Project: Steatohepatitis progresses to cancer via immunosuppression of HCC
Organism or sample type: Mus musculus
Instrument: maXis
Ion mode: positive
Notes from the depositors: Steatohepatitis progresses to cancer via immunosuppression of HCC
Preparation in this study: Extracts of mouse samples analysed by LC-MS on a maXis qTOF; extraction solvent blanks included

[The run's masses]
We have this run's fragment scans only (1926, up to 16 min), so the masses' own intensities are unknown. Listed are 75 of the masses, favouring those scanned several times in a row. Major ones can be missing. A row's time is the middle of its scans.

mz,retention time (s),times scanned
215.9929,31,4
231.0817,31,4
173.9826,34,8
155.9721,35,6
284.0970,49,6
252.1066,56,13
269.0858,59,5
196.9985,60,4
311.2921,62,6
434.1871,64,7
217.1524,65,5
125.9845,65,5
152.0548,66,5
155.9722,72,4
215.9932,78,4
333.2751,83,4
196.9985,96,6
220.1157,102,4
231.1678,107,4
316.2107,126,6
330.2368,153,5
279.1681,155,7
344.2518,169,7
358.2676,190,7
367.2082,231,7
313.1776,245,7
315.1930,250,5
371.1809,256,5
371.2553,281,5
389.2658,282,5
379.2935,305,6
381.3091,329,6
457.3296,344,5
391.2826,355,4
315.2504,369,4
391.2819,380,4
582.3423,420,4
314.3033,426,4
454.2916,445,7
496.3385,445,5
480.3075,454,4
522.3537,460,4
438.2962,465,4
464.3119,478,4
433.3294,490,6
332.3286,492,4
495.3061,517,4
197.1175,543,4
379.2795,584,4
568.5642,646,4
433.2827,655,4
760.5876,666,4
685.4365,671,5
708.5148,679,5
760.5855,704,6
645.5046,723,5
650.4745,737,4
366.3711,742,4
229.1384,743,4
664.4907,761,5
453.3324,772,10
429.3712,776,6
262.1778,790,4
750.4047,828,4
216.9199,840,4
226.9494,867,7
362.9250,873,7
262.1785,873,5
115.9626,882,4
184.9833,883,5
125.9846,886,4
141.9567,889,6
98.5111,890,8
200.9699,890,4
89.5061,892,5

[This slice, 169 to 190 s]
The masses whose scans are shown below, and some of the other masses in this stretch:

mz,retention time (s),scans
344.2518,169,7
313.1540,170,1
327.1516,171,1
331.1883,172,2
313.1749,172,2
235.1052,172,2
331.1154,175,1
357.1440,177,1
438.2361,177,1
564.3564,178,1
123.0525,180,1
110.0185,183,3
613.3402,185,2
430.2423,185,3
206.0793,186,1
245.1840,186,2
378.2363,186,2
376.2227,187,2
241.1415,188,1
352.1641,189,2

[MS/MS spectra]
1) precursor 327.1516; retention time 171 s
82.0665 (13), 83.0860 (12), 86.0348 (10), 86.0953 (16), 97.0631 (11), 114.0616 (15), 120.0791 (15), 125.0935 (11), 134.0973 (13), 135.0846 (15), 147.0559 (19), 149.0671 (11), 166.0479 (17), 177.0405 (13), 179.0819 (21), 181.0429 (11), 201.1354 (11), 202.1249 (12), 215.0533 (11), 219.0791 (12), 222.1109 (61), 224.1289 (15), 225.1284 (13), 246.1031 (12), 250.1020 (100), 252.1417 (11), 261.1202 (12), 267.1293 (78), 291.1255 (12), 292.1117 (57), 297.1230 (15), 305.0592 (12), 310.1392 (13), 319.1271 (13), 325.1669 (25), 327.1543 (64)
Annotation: Tentative composition C15H23N2O6+. A better scan would help confirm this.

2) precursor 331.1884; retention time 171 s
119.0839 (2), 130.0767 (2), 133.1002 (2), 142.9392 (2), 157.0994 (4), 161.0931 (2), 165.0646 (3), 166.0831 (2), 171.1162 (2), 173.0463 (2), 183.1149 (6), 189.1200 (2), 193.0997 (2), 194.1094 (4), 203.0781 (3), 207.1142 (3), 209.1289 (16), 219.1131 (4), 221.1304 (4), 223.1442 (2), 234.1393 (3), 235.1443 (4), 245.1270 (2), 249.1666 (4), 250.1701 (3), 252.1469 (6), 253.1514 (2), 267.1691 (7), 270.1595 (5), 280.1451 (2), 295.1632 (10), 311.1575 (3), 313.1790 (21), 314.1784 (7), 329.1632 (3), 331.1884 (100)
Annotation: Tentative composition C20H27O4+. A better scan would help confirm this.

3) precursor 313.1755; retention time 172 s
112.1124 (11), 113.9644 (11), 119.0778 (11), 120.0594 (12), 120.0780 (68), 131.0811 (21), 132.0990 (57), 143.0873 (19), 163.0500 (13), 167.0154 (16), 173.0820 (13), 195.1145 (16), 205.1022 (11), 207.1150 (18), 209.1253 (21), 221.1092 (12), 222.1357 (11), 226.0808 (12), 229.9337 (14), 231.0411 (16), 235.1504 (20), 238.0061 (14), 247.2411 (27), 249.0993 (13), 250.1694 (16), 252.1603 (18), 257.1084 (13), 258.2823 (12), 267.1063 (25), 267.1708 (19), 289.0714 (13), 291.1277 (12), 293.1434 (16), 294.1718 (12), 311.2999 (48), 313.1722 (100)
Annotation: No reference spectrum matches. No formula scored well. Precursor loses CH2O2 to 267.1708. By mass alone: 112.1124 C7H14N+.

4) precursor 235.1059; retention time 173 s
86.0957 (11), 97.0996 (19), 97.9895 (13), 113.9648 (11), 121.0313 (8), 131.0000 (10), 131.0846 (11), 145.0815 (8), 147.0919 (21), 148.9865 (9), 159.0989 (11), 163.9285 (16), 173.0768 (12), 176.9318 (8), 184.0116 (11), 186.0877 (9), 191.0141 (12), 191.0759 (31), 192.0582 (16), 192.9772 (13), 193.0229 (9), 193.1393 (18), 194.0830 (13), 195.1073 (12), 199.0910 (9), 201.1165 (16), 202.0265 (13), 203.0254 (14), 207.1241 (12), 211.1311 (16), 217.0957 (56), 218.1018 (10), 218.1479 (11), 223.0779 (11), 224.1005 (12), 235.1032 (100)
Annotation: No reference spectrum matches. No formula scored well. Precursor loses H2O to 217.0957, H2S to 201.1165. By mass alone: 97.0996 C7H13+, 86.0957 C5H12N+. Possible markers: 86.0957 (leucine or isoleucine immonium).

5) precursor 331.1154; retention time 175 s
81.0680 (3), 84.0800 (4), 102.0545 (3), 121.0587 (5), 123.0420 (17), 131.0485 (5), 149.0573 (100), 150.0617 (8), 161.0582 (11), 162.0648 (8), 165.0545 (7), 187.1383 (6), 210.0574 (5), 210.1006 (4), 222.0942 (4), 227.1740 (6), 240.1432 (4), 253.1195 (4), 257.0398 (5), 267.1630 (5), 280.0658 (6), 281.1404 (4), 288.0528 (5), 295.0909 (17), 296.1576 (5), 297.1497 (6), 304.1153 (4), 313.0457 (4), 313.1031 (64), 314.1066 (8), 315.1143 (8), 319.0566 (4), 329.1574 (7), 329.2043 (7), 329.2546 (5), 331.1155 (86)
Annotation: Tentative composition C18H19O6+. A better scan would help confirm this.

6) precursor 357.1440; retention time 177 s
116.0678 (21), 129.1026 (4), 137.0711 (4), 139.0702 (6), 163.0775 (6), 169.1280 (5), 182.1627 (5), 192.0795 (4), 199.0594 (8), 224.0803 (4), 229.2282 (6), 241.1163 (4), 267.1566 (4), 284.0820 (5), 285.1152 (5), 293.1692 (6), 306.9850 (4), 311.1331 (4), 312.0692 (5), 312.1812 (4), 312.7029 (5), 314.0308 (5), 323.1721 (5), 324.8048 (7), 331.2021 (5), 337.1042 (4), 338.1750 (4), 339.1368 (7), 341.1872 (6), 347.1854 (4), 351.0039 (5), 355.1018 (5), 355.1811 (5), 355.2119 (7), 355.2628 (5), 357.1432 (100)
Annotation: Tentative composition C19H21N2O5+. This ion alone may not settle the call.

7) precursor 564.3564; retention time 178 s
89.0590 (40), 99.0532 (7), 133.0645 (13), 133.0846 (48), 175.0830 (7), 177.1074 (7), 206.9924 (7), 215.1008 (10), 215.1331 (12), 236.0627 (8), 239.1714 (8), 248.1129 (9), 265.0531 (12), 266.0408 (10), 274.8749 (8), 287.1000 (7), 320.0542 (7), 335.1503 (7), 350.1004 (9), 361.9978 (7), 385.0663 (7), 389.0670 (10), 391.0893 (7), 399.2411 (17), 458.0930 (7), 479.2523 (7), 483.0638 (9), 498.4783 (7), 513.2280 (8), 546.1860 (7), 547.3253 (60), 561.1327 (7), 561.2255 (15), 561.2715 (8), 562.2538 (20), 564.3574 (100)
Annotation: Composition C24H54NO13+; not identified further. A better scan would help confirm this.

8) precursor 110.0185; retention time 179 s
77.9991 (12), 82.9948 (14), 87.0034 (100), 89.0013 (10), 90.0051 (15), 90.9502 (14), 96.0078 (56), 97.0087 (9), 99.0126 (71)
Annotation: Reads as inorganic or metal-containing ion. Confidence 0.81.

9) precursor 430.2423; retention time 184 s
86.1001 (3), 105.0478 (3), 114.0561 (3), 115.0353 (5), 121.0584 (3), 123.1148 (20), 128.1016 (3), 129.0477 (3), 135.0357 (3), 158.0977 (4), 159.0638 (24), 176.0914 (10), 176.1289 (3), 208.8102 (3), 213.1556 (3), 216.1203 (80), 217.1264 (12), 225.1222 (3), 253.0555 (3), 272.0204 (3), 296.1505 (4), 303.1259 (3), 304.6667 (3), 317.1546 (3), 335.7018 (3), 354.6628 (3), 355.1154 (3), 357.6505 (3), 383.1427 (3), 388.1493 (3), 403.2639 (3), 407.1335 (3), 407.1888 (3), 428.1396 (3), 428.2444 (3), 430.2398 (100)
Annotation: Composition C21H36NO8+; not identified further. A better scan would help confirm this.

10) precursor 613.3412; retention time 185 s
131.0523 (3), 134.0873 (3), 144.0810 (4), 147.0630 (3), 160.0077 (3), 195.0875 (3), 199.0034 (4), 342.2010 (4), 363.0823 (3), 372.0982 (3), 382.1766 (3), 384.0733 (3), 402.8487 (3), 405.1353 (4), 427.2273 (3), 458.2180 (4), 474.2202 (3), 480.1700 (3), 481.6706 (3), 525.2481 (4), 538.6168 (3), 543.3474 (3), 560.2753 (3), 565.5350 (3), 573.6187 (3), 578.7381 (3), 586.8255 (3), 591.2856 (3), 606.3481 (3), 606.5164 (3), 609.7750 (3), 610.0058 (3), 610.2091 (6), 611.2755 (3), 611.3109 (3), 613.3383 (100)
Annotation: Tentative composition C26H54NaO14+. This ion alone may not settle the call.

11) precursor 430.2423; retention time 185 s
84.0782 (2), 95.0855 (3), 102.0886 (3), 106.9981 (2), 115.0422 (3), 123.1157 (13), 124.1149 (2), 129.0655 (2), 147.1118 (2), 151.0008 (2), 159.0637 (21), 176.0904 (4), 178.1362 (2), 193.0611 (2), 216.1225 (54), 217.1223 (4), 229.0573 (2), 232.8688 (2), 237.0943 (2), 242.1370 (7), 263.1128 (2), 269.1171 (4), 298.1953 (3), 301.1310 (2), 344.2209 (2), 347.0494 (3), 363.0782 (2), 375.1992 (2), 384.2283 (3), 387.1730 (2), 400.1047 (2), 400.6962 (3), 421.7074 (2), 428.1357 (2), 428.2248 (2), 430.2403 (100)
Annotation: Likely COC(=O)CCC(=O)OCCN1C(C)(C)CC(OC(=O)CCC(=O)OC)CC1(C)C (C21H35NO8, [M+H]+). Confidence 0.74.
Candidates for C21H35NO8 [M+H]+, with the chance of each:
  COC(=O)CCC(=O)OCCN1C(C)(C)CC(OC(=O)CCC(=O)OC)CC1(C)C: 0.74
  other: 0.26
Assigned peaks:
  95.0855 C7H11+
  106.9981 C2H3O5+
  123.1157 C9H15+
  159.0637 C7H11O4+
  176.0904 C7H14NO4+
  216.1225 C10H18NO4+
  217.1223 C14H17O2+
  242.1370 C12H20NO4+
  430.2403 C21H36NO8+ (precursor)

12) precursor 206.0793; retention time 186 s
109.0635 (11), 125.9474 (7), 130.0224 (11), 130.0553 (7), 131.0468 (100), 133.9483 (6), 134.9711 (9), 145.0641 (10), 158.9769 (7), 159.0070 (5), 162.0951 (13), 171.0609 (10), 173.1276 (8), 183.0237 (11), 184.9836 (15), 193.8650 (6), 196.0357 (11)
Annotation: Tentative composition C11H12NO3+. A better scan would help confirm this. Much of the strong signal is not assigned to this ion.

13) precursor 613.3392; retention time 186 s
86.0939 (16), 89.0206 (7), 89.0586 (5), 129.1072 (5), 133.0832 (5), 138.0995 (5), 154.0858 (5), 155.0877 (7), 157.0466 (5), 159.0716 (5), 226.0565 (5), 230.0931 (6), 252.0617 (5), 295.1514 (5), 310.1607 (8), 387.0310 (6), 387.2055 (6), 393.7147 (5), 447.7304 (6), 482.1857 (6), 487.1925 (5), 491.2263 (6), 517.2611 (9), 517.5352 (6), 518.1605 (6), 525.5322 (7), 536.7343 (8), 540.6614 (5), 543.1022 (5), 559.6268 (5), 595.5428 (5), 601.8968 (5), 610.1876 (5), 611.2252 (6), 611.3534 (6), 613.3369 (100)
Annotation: Tentative composition C26H54NaO14+. This ion alone may not settle the call.

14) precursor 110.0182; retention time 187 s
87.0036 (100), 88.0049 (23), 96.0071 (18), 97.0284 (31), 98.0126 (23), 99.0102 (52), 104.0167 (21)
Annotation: Reads as inorganic or metal-containing ion. Confidence 0.81.

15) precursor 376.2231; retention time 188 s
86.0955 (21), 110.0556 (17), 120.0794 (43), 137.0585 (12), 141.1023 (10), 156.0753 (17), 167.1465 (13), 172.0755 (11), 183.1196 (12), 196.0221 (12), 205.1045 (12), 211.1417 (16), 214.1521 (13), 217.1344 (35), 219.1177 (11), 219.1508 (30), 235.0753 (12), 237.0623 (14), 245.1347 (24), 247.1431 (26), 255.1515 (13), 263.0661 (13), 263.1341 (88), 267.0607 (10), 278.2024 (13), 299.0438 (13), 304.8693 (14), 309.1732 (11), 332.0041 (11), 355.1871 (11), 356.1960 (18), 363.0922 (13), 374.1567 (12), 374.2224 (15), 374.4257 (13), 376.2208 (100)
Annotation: Tentative composition C20H30N3O4+. A better scan would help confirm this.

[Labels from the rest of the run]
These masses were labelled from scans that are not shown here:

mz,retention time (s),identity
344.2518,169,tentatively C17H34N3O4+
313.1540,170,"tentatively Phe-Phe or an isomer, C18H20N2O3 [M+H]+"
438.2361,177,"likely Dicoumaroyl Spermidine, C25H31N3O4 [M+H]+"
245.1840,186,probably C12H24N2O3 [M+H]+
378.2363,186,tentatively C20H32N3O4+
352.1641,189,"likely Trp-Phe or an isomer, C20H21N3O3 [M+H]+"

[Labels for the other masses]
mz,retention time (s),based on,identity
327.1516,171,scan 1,tentatively C15H23N2O6+
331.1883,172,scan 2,tentatively C20H27O4+
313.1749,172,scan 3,unlabelled
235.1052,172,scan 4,unlabelled
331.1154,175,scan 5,tentatively C18H19O6+
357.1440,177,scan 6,tentatively C19H21N2O5+
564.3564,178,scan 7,probably C24H54NO13+
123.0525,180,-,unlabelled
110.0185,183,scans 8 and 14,probably an inorganic or metal-containing ion
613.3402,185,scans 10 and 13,tentatively C26H54NaO14+
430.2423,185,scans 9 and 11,"likely COC(=O)CCC(=O)OCCN1C(C)(C)CC(OC(=O)CCC(=O)OC)CC1(C)C, C21H35NO8 [M+H]+, usually a lab contaminant"
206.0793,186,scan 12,tentatively C11H12NO3+ (the spectrum may be mixed)
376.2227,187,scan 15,tentatively C20H30N3O4+
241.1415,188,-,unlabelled